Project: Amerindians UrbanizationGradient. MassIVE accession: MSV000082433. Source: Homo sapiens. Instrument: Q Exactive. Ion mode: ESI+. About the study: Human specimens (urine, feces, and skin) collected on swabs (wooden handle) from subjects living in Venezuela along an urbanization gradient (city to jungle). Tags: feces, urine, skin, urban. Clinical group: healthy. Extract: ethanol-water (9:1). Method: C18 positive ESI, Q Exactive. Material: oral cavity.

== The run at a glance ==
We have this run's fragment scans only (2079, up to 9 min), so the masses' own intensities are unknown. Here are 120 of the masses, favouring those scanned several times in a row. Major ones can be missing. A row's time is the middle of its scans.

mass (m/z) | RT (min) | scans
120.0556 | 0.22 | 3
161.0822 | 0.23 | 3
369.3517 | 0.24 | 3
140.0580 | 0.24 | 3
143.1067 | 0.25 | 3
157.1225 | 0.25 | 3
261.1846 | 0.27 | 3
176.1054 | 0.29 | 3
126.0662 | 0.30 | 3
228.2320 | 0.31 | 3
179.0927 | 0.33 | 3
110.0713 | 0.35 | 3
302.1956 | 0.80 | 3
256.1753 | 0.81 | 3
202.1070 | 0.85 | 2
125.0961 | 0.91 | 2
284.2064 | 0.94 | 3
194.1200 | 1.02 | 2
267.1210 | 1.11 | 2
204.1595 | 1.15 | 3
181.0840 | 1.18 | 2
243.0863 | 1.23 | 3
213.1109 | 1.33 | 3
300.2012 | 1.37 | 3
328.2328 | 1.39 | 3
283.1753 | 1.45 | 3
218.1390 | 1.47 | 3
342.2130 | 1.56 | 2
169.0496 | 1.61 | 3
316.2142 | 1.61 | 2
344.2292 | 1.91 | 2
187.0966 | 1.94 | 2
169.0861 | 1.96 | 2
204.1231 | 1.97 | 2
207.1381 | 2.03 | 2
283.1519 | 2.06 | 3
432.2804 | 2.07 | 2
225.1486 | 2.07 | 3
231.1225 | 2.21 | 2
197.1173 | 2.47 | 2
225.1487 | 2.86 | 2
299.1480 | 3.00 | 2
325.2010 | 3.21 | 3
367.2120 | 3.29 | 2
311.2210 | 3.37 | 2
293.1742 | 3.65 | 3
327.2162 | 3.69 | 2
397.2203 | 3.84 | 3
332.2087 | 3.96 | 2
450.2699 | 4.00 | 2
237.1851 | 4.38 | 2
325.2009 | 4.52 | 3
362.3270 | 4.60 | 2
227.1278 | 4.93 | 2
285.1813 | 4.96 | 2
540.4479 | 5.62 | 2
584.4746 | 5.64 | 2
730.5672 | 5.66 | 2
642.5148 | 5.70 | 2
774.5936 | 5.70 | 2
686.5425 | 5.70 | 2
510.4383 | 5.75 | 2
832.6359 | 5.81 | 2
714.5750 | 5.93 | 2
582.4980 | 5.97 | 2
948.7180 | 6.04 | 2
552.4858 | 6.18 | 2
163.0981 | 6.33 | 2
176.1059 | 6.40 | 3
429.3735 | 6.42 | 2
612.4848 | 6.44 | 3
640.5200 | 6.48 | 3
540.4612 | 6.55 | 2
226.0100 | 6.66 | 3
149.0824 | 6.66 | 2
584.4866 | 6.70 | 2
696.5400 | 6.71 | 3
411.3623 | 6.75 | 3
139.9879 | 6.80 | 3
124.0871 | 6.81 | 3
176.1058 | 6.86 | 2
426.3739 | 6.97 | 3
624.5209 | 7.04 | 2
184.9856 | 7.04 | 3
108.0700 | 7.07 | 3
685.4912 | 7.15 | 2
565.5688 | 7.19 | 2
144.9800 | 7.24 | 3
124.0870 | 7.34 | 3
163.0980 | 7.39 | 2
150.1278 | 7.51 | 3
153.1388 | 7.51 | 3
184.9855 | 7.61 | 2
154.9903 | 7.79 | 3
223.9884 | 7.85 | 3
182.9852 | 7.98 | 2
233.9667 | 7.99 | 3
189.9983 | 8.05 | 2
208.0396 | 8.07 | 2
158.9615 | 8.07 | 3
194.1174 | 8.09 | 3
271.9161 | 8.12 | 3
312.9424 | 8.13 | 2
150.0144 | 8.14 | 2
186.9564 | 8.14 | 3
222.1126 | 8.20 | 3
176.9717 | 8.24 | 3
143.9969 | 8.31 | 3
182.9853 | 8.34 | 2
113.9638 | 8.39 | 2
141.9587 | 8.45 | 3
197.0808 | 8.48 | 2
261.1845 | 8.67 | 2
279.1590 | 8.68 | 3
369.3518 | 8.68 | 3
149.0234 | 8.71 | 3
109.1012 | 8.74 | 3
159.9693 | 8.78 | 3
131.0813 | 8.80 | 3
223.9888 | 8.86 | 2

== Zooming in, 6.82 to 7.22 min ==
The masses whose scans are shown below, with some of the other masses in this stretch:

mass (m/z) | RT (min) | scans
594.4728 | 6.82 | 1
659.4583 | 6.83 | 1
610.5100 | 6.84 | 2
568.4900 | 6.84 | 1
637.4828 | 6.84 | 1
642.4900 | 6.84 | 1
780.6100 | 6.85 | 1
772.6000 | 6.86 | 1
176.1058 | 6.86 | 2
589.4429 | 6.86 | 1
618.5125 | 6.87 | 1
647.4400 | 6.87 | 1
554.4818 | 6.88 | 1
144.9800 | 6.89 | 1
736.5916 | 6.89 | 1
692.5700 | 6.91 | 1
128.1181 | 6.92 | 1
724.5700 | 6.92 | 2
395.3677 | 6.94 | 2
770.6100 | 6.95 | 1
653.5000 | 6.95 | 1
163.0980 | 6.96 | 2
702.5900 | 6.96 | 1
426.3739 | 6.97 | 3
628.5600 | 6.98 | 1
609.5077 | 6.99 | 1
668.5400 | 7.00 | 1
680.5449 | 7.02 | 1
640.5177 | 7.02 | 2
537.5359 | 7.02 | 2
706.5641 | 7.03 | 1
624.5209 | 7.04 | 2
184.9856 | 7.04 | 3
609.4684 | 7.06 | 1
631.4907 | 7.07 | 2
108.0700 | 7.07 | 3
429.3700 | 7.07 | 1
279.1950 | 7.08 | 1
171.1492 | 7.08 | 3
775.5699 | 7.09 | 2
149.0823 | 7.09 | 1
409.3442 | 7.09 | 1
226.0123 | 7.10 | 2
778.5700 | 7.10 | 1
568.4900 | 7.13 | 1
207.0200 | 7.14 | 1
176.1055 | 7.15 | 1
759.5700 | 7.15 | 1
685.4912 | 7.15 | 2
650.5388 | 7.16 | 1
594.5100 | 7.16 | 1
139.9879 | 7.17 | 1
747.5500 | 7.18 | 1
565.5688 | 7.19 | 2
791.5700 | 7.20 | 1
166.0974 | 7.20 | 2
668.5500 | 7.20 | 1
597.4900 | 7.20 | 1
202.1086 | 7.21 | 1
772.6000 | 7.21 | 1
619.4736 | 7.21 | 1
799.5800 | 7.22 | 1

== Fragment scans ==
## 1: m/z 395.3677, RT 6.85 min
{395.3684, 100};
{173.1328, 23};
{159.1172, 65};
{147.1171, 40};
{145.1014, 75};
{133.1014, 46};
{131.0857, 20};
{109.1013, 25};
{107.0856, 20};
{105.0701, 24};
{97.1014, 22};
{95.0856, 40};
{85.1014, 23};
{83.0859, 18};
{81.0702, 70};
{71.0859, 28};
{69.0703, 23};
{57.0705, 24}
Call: Likely formula C29H50O2 ([M+H-2H2O]+, ion C29H47+). (p = 0.86). Class: Steroids and steroid derivatives.
Peak assignments: m/z 395.3684 C29H47+ precursor; m/z 173.1328 C13H17+; m/z 159.1172 C12H15+; m/z 147.1171 C11H15+; m/z 145.1014 C11H13+; m/z 133.1014 C10H13+; m/z 131.0857 C10H11+; m/z 109.1013 C8H13+; m/z 107.0856 C8H11+; m/z 105.0701 C8H9+; m/z 97.1014 C7H13+; m/z 95.0856 C7H11+; m/z 85.1014 C6H13+; m/z 83.0859 C6H11+; m/z 81.0702 C6H9+; m/z 71.0859 C5H11+; m/z 69.0703 C5H9+; m/z 57.0705 C4H9+

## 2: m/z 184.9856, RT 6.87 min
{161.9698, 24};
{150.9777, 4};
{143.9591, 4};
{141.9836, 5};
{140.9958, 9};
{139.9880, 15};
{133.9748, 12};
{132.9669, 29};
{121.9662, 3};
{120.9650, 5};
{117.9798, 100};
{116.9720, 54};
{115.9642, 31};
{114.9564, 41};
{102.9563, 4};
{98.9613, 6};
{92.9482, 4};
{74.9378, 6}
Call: Reads as inorganic or metal-containing ion. (p = 0.80)

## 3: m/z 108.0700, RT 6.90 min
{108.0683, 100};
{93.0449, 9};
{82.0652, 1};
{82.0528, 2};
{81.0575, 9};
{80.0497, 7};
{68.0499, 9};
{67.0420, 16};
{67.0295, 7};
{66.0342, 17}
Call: Small ions: 93.0449 C5H5N2+, 80.0497 C5H6N+, 68.0499 C4H6N+, 67.0295 C3H3N2+, 66.0342 C4H4N+.

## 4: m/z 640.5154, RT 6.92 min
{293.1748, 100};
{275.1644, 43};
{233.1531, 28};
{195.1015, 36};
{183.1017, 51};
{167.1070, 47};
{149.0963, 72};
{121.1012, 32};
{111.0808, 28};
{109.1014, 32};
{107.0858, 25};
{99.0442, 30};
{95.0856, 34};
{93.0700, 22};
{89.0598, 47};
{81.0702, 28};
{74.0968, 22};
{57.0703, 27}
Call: Tentative composition C37H70NO7+. Another ion of the same compound would help confirm this. (p = 0.81).
Peak assignments: m/z 293.1748 C17H25O4+; m/z 275.1644 C17H23O3+; m/z 233.1531 C15H21O2+; m/z 195.1015 C11H15O3+; m/z 183.1017 C10H15O3+; m/z 167.1070 C10H15O2+; m/z 149.0963 C10H13O+; m/z 111.0808 C7H11O+; m/z 109.1014 C8H13+; m/z 107.0858 C8H11+; m/z 99.0442 C5H7O2+; m/z 95.0856 C7H11+; m/z 93.0700 C7H9+; m/z 81.0702 C6H9+; m/z 57.0703 C4H9+

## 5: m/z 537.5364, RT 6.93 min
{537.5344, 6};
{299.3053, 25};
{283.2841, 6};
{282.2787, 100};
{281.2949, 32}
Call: [M+H]+ of C34H68N2O2; probably N-[2-(hexadecanoylamino)ethyl]hexadecanamide, CCCCCCCCCCCCCCCC(=O)NCCNC(=O)CCCCCCCCCCCCCCC or a near isomer. (p = 0.72). Class: Fatty Acyls.
Peak assignments: m/z 537.5344 C34H69N2O2+ precursor; m/z 299.3053 C18H39N2O+; m/z 282.2787 C18H36NO+; m/z 281.2949 C18H37N2+

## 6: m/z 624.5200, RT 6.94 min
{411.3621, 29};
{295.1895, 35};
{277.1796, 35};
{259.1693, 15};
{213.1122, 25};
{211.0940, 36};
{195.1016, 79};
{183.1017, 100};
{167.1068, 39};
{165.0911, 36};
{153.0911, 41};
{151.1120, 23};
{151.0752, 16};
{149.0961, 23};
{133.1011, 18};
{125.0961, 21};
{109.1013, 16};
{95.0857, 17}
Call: Tentative composition C37H70NO6+. (p = 0.52).
Peak assignments: m/z 295.1895 C17H27O4+; m/z 277.1796 C17H25O3+; m/z 259.1693 C17H23O2+; m/z 213.1122 C11H17O4+; m/z 195.1016 C11H15O3+; m/z 183.1017 C10H15O3+; m/z 167.1068 C10H15O2+; m/z 165.0911 C10H13O2+; m/z 153.0911 C9H13O2+; m/z 151.1120 C10H15O+; m/z 151.0752 C9H11O2+; m/z 149.0961 C10H13O+; m/z 133.1011 C10H13+; m/z 109.1013 C8H13+; m/z 95.0857 C7H11+

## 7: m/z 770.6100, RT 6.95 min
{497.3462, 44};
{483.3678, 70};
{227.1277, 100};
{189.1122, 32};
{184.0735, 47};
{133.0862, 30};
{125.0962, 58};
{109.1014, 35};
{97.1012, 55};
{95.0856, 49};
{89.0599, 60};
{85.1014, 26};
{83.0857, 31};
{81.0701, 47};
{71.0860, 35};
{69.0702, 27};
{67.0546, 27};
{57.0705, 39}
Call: Small ions: 109.1014 C8H13+, 97.1012 C7H13+, 95.0856 C7H11+, 89.0599 C4H9O2+, 85.1014 C6H13+, 83.0857 C6H11+, 81.0701 C6H9+, 71.0860 C5H11+, 69.0702 C5H9+, 67.0546 C5H7+, 57.0705 C4H9+.

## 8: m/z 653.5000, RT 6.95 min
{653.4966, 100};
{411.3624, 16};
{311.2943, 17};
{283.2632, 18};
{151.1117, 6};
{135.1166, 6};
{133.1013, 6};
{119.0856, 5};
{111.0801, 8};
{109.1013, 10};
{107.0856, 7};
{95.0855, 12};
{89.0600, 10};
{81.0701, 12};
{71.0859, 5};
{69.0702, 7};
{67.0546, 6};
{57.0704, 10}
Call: Tentative composition C38H69O8+. (p = 0.50).
Peak assignments: m/z 653.4966 C38H69O8+ precursor; m/z 311.2943 C20H39O2+; m/z 283.2632 C18H35O2+; m/z 151.1117 C10H15O+; m/z 135.1166 C10H15+; m/z 133.1013 C10H13+; m/z 119.0856 C9H11+; m/z 111.0801 C7H11O+; m/z 109.1013 C8H13+; m/z 107.0856 C8H11+; m/z 95.0855 C7H11+; m/z 81.0701 C6H9+; m/z 71.0859 C5H11+; m/z 69.0702 C5H9+; m/z 67.0546 C5H7+; m/z 57.0704 C4H9+

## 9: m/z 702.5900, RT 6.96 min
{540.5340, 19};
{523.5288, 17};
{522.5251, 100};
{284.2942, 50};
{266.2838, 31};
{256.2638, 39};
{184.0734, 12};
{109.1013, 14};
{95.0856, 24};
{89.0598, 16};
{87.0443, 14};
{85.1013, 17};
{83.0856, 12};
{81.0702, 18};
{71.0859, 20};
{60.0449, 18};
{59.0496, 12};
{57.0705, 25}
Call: Probably HexCer 34:0;O2, C40H79NO8, as [M+H]+. (p = 0.87).
Peak assignments: m/z 540.5340 C34H70NO3+; m/z 522.5251 C34H68NO2+; m/z 284.2942 C18H38NO+; m/z 266.2838 C18H36N+; m/z 256.2638 C16H34NO+; m/z 109.1013 C8H13+; m/z 95.0856 C7H11+; m/z 87.0443 C4H7O2+; m/z 85.1013 C6H13+; m/z 83.0856 C6H11+; m/z 81.0702 C6H9+; m/z 71.0859 C5H11+; m/z 60.0449 C2H6NO+; m/z 59.0496 C3H7O+; m/z 57.0705 C4H9+

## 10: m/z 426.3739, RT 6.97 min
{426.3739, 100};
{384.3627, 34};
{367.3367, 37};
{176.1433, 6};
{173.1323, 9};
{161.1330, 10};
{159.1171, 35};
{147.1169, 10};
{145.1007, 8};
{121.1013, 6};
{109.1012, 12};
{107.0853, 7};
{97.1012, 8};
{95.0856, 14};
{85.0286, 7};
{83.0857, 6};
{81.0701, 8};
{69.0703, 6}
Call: Tentative composition C29H48NO+. (p = 0.76).
Peak assignments: m/z 426.3739 C29H48NO+ precursor; m/z 384.3627 C27H46N+ loss of C2H2O; m/z 367.3367 C27H43+ loss of C2H5NO; m/z 176.1433 C12H18N+; m/z 173.1323 C13H17+; m/z 161.1330 C12H17+; m/z 159.1171 C12H15+; m/z 147.1169 C11H15+; m/z 145.1007 C11H13+; m/z 109.1012 C8H13+; m/z 107.0853 C8H11+; m/z 97.1012 C7H13+; m/z 95.0856 C7H11+; m/z 83.0857 C6H11+; m/z 81.0701 C6H9+; m/z 69.0703 C5H9+
Possible structures (probability): CC(=O)NC1CCC2(C)C(=CC=C3C2CCC2(C)C3CCC2C(C)CCCC(C)C)C1 as [M+H]+, p=0.07; CC(=O)NC1CC2C3CCC(C(C)CCCC(C)C)C3(C)CCC2C2(C)CCC(O)CC12O as [M+H-2H2O]+, p=0.04; none of these, p=0.89

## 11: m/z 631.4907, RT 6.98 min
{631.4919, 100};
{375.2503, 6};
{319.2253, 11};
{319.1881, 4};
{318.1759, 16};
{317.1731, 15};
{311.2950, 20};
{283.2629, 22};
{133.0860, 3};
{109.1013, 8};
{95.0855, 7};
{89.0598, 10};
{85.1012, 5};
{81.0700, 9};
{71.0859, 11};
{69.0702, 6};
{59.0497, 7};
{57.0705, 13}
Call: Tentative composition C37H68NaO6+.
Peak assignments: m/z 631.4919 C37H68NaO6+ precursor; m/z 375.2503 C21H36NaO4+; m/z 319.1881 C17H28NaO4+; m/z 311.2950 C20H39O2+; m/z 283.2629 C18H35O2+; m/z 109.1013 C8H13+; m/z 95.0855 C7H11+; m/z 85.1012 C6H13+; m/z 81.0700 C6H9+; m/z 71.0859 C5H11+; m/z 69.0702 C5H9+; m/z 59.0497 C3H7O+; m/z 57.0705 C4H9+

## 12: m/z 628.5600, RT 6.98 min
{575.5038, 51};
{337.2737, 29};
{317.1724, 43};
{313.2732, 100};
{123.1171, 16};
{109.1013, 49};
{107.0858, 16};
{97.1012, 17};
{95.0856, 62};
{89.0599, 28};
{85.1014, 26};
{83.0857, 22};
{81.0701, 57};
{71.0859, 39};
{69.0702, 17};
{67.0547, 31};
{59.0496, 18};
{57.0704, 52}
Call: Small ions: 123.1171 C9H15+, 109.1013 C8H13+, 107.0858 C8H11+, 97.1012 C7H13+, 95.0856 C7H11+, 89.0599 C4H9O2+, 85.1014 C6H13+, 83.0857 C6H11+, 81.0701 C6H9+, 71.0859 C5H11+, 69.0702 C5H9+, 67.0547 C5H7+, 59.0496 C3H7O+, 57.0704 C4H9+.

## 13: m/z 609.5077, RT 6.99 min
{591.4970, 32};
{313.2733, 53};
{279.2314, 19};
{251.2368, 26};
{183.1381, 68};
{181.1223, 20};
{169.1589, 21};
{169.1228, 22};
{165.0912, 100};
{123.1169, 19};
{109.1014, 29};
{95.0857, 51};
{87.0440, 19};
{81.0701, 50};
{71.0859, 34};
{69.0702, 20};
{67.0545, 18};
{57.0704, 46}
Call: Likely formula C37H68O6 ([M+H]+, ion C37H69O6+). (p = 0.91). Class: Glycerolipids.
Peak assignments: m/z 591.4970 C37H67O5+ loss of H2O; m/z 313.2733 C19H37O3+; m/z 279.2314 C18H31O2+; m/z 251.2368 C17H31O+; m/z 183.1381 C11H19O2+; m/z 181.1223 C11H17O2+; m/z 169.1589 C11H21O+; m/z 169.1228 C10H17O2+; m/z 165.0912 C10H13O2+; m/z 123.1169 C9H15+; m/z 109.1014 C8H13+; m/z 95.0857 C7H11+; m/z 87.0440 C4H7O2+; m/z 81.0701 C6H9+; m/z 71.0859 C5H11+; m/z 69.0702 C5H9+; m/z 67.0545 C5H7+; m/z 57.0704 C4H9+

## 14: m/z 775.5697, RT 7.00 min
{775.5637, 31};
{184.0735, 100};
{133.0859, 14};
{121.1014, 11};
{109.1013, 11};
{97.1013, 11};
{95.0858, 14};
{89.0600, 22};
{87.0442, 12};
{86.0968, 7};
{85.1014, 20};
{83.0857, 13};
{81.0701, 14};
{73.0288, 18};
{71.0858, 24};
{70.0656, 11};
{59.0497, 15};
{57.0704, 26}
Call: Small ions: 109.1013 C8H13+, 97.1013 C7H13+, 95.0858 C7H11+, 89.0600 C4H9O2+, 87.0442 C4H7O2+, 86.0968 C5H12N+, 85.1014 C6H13+, 83.0857 C6H11+, 81.0701 C6H9+, 73.0288 C3H5O2+, 71.0858 C5H11+, 70.0656 C4H8N+, 59.0497 C3H7O+, 57.0704 C4H9+.

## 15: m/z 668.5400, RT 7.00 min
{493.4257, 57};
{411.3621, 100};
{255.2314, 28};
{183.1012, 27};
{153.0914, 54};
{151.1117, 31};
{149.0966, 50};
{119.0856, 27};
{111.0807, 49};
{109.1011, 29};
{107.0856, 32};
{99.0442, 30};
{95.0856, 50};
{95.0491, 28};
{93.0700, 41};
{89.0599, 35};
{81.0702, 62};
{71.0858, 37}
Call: Ranked ion formulas (unconfirmed): C46H70NO2+, score 0.22. Small ions: 149.0966 C10H13O+, 119.0856 C9H11+, 109.1011 C8H13+, 107.0856 C8H11+, 95.0856 C7H11+, 93.0700 C7H9+, 89.0599 C4H9O2+, 81.0702 C6H9+, 71.0858 C5H11+.

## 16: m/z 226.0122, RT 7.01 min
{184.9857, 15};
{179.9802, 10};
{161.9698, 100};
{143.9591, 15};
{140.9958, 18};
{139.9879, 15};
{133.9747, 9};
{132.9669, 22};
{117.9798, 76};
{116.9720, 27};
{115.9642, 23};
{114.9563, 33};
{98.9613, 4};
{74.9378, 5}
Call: Reads as inorganic or metal-containing ion. (p = 0.80)

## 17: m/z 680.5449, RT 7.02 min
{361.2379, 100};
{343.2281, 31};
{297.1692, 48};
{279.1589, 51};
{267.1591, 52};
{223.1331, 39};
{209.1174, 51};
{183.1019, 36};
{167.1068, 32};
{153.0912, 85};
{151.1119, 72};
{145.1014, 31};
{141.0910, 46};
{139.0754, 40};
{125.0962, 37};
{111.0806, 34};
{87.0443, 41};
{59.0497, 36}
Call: Ranked ion formulas (unconfirmed): C40H74NO7+, score 0.60. If right, neutral C40H73NO7, [M+H]+. Assuming C40H74NO7+: assigned product ions: 361.2379 C22H33O4+, 343.2281 C22H31O3+, 297.1692 C16H25O5+, 279.1589 C16H23O4+, 267.1591 C15H23O4+, 223.1331 C13H19O3+, 209.1174 C12H17O3+, 183.1019 C10H15O3+, 167.1068 C10H15O2+, 153.0912 C9H13O2+, 151.1119 C10H15O+, 145.1014 C11H13+, 141.0910 C8H13O2+, 139.0754 C8H11O2+, 111.0806 C7H11O+, 87.0443 C4H7O2+, 59.0497 C3H7O+.

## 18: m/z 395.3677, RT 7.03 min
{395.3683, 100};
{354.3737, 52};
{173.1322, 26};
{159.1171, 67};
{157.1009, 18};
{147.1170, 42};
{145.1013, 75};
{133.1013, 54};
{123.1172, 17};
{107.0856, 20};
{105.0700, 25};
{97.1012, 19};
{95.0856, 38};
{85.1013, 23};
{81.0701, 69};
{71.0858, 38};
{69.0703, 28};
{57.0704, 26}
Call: Likely formula C29H50O2 ([M+H-2H2O]+, ion C29H47+). (p = 0.86). Class: Steroids and steroid derivatives.
Peak assignments: m/z 395.3683 C29H47+ precursor; m/z 173.1322 C13H17+; m/z 159.1171 C12H15+; m/z 157.1009 C12H13+; m/z 147.1170 C11H15+; m/z 145.1013 C11H13+; m/z 133.1013 C10H13+; m/z 123.1172 C9H15+; m/z 107.0856 C8H11+; m/z 105.0700 C8H9+; m/z 97.1012 C7H13+; m/z 95.0856 C7H11+; m/z 85.1013 C6H13+; m/z 81.0701 C6H9+; m/z 71.0858 C5H11+; m/z 69.0703 C5H9+; m/z 57.0704 C4H9+

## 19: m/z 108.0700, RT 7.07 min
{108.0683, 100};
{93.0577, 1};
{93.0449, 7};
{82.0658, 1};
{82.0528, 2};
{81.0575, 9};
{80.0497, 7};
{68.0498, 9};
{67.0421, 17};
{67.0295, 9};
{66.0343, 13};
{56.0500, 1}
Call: Small ions: 93.0449 C5H5N2+, 80.0497 C5H6N+, 68.0498 C4H6N+, 67.0295 C3H3N2+, 66.0343 C4H4N+.

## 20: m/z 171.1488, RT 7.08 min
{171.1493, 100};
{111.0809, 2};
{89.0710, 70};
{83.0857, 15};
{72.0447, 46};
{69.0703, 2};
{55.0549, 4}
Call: Likely formula C9H18N2O ([M+H]+, ion C9H19N2O+). (p = 0.90).
Peak assignments: m/z 171.1493 C9H19N2O+ precursor; m/z 89.0710 C3H9N2O+ loss of C6H10; m/z 83.0857 C6H11+ loss of C3H8N2O; m/z 72.0447 C3H6NO+ loss of C6H13N; m/z 55.0549 C4H7+
Possible structures for C9H18N2O [M+H]+ (probability): 3-Cyclohexyl-1,1-dimethylurea, CN(C)C(=O)NC1CCCCC1, p=0.28; none of these, p=0.72

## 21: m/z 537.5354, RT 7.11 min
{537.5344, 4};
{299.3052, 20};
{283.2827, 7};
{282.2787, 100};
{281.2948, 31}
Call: [M+H]+ of C34H68N2O2; a weak lead is N-[2-(hexadecanoylamino)ethyl]hexadecanamide, CCCCCCCCCCCCCCCC(=O)NCCNC(=O)CCCCCCCCCCCCCCC or something close to it. (p = 0.68). Class: Fatty Acyls.
Peak assignments: m/z 537.5344 C34H69N2O2+ precursor; m/z 299.3052 C18H39N2O+; m/z 282.2787 C18H36NO+; m/z 281.2948 C18H37N2+

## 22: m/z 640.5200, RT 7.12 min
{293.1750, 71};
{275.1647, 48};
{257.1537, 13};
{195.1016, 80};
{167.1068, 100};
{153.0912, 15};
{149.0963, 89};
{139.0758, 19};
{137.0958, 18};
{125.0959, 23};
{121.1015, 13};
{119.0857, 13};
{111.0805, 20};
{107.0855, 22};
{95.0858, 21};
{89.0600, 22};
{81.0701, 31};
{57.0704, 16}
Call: Small ions: 119.0857 C9H11+, 107.0855 C8H11+, 95.0858 C7H11+, 89.0600 C4H9O2+, 81.0701 C6H9+, 57.0704 C4H9+.

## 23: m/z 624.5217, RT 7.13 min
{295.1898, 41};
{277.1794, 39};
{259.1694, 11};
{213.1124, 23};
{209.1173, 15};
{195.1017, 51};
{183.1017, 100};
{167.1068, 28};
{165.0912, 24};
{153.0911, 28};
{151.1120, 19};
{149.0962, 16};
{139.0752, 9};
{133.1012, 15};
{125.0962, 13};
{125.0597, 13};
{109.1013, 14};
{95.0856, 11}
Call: Tentative composition C37H70NO6+. (p = 0.52).
Peak assignments: m/z 295.1898 C17H27O4+; m/z 277.1794 C17H25O3+; m/z 259.1694 C17H23O2+; m/z 213.1124 C11H17O4+; m/z 209.1173 C12H17O3+; m/z 195.1017 C11H15O3+; m/z 183.1017 C10H15O3+; m/z 167.1068 C10H15O2+; m/z 165.0912 C10H13O2+; m/z 153.0911 C9H13O2+; m/z 151.1120 C10H15O+; m/z 149.0962 C10H13O+; m/z 139.0752 C8H11O2+; m/z 133.1012 C10H13+; m/z 125.0597 C7H9O2+; m/z 109.1013 C8H13+; m/z 95.0856 C7H11+

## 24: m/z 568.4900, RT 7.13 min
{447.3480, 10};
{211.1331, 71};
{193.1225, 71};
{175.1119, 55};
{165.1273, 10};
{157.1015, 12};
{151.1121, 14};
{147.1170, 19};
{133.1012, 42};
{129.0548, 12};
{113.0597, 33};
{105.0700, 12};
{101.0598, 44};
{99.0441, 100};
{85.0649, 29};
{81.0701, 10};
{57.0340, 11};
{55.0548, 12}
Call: Tentative composition C34H66NO5+. This scan alone may not settle the call. (p = 0.60).
Peak assignments: m/z 211.1331 C12H19O3+; m/z 193.1225 C12H17O2+; m/z 175.1119 C12H15O+; m/z 165.1273 C11H17O+; m/z 157.1015 C12H13+; m/z 151.1121 C10H15O+; m/z 147.1170 C11H15+; m/z 133.1012 C10H13+; m/z 129.0548 C6H9O3+; m/z 113.0597 C6H9O2+; m/z 105.0700 C8H9+; m/z 101.0598 C5H9O2+; m/z 99.0441 C5H7O2+; m/z 85.0649 C5H9O+; m/z 81.0701 C6H9+; m/z 57.0340 C3H5O+; m/z 55.0548 C4H7+

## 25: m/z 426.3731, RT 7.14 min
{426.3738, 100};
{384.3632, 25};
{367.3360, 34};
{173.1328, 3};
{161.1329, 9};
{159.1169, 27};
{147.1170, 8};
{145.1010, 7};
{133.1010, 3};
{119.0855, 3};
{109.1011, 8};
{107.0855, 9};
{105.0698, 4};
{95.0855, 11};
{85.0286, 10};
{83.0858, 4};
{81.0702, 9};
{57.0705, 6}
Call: Tentative composition C29H48NO+. (p = 0.76). Class: Steroids and steroid derivatives.
Peak assignments: m/z 426.3738 C29H48NO+ precursor; m/z 384.3632 C27H46N+ loss of C2H2O; m/z 367.3360 C27H43+ loss of C2H5NO; m/z 173.1328 C13H17+; m/z 161.1329 C12H17+; m/z 159.1169 C12H15+; m/z 147.1170 C11H15+; m/z 145.1010 C11H13+; m/z 133.1010 C10H13+; m/z 119.0855 C9H11+; m/z 109.1011 C8H13+; m/z 107.0855 C8H11+; m/z 105.0698 C8H9+; m/z 95.0855 C7H11+; m/z 83.0858 C6H11+; m/z 81.0702 C6H9+; m/z 57.0705 C4H9+
Possible structures (probability): CC(=O)NC1CCC2(C)C(=CC=C3C2CCC2(C)C3CCC2C(C)CCCC(C)C)C1 as [M+H]+, p=0.07; CC(=O)NC1CC2C3CCC(C(C)CCCC(C)C)C3(C)CCC2C2(C)CCC(O)CC12O as [M+H-2H2O]+, p=0.04; none of these, p=0.89

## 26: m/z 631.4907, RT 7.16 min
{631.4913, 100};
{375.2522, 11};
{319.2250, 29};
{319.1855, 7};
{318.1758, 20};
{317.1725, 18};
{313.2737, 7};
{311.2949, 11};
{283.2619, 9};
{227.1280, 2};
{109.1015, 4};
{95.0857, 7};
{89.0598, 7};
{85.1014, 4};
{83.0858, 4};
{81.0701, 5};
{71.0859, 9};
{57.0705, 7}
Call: Comes out with scan 13, and together they fit one molecule, C37H68O6, as [M+H]+ there and [M+Na]+ here. The ion is then C37H68NaO6+.
Peak assignments: m/z 631.4913 C37H68NaO6+ precursor; m/z 375.2522 C21H36NaO4+; m/z 317.1725 C17H26NaO4+; m/z 313.2737 C19H37O3+; m/z 311.2949 C20H39O2+; m/z 283.2619 C18H35O2+; m/z 227.1280 C12H19O4+; m/z 109.1015 C8H13+; m/z 95.0857 C7H11+; m/z 85.1014 C6H13+; m/z 83.0858 C6H11+; m/z 81.0701 C6H9+; m/z 71.0859 C5H11+; m/z 57.0705 C4H9+

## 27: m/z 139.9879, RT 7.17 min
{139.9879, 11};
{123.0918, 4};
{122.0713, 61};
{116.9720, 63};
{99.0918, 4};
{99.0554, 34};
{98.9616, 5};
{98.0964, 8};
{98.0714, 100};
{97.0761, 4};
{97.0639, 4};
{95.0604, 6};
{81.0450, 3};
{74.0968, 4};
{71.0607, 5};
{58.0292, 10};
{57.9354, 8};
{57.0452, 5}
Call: Reads as inorganic or metal-containing ion. This scan alone may not settle the call. (p = 0.78)

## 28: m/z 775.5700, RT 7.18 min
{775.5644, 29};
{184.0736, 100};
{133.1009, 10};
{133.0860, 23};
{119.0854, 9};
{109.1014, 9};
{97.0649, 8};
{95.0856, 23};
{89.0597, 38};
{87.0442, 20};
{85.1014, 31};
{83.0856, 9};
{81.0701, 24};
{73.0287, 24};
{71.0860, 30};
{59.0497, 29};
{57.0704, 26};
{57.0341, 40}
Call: Small ions: 133.1009 C10H13+, 119.0854 C9H11+, 109.1014 C8H13+, 95.0856 C7H11+, 89.0597 C4H9O2+, 87.0442 C4H7O2+, 85.1014 C6H13+, 83.0856 C6H11+, 81.0701 C6H9+, 73.0287 C3H5O2+, 71.0860 C5H11+, 59.0497 C3H7O+, 57.0704 C4H9+, 57.0341 C3H5O+.

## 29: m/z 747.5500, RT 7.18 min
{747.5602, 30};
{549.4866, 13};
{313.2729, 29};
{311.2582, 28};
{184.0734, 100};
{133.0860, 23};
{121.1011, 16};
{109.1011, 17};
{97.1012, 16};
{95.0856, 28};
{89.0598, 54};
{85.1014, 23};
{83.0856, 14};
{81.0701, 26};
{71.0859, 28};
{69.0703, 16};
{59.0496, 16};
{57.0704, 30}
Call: Small ions: 109.1011 C8H13+, 97.1012 C7H13+, 95.0856 C7H11+, 89.0598 C4H9O2+, 85.1014 C6H13+, 83.0856 C6H11+, 81.0701 C6H9+, 71.0859 C5H11+, 69.0703 C5H9+, 59.0496 C3H7O+, 57.0704 C4H9+.

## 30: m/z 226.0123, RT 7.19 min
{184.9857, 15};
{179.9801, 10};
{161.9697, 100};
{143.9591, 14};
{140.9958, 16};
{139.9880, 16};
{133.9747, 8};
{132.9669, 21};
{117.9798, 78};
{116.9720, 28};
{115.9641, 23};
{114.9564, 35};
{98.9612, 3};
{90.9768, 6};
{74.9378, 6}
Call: Reads as inorganic or metal-containing ion. (p = 0.80)

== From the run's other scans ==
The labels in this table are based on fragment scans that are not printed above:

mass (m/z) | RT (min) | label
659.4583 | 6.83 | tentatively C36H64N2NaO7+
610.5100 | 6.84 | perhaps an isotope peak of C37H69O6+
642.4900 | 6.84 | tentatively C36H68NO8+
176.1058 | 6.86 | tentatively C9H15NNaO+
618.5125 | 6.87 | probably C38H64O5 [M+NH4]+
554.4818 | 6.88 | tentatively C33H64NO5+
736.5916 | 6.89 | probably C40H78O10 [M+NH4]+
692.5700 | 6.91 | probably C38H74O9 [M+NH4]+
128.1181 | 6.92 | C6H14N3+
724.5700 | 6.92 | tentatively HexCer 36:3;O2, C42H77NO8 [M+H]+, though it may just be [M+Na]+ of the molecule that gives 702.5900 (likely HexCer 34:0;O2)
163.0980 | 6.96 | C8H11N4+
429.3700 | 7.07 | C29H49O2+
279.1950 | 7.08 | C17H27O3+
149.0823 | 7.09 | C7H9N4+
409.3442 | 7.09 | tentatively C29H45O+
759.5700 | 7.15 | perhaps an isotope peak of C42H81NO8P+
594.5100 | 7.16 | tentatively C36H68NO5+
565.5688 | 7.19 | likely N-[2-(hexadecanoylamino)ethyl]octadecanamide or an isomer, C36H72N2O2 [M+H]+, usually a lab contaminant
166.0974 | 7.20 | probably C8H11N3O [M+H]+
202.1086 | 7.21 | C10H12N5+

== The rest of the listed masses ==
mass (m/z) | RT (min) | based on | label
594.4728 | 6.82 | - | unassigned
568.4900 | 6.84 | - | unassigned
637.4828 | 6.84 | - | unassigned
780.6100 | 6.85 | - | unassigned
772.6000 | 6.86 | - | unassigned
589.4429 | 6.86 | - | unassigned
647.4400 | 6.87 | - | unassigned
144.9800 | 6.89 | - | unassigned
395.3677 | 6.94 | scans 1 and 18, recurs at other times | probably C29H50O2 [M+H-2H2O]+ (perhaps background, or a peak's tail)
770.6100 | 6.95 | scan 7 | unassigned
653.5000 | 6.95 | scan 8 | tentatively C38H69O8+
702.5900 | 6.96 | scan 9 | likely HexCer 34:0;O2, C40H79NO8 [M+H]+
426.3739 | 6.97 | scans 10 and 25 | tentatively C29H48NO+
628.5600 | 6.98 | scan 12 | unassigned
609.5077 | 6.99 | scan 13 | probably C37H68O6 [M+H]+
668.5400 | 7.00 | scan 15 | unassigned
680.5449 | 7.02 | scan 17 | unassigned
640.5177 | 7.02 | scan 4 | tentatively C37H70NO7+
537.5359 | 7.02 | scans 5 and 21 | likely N-[2-(hexadecanoylamino)ethyl]hexadecanamide or an isomer, C34H68N2O2 [M+H]+, usually a lab contaminant
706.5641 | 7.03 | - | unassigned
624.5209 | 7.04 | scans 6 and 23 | tentatively C37H70NO6+
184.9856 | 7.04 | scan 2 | probably an inorganic or metal-containing ion
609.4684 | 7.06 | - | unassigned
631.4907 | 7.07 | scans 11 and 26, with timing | probably [M+Na]+ of the molecule that gives 609.5077 (C37H68O6)
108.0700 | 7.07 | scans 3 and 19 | unassigned
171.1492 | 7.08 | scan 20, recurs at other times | probably C9H18N2O [M+H]+ (perhaps background, or a peak's tail)
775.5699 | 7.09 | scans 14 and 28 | unassigned
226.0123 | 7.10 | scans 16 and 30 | probably an inorganic or metal-containing ion
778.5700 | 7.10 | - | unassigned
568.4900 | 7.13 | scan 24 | tentatively C34H66NO5+
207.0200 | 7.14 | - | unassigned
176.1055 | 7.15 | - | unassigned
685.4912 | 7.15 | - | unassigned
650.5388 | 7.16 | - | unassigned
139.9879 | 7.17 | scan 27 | probably an inorganic or metal-containing ion
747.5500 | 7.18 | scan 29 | unassigned
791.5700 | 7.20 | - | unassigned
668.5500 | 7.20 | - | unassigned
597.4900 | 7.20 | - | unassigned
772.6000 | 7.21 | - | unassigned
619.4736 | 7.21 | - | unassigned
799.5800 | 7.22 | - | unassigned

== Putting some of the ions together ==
- At 6.99 min, 2 masses probably come from one molecule, C37H68O6: 609.5077 [M+H]+ and 631.4907 [M+Na]+.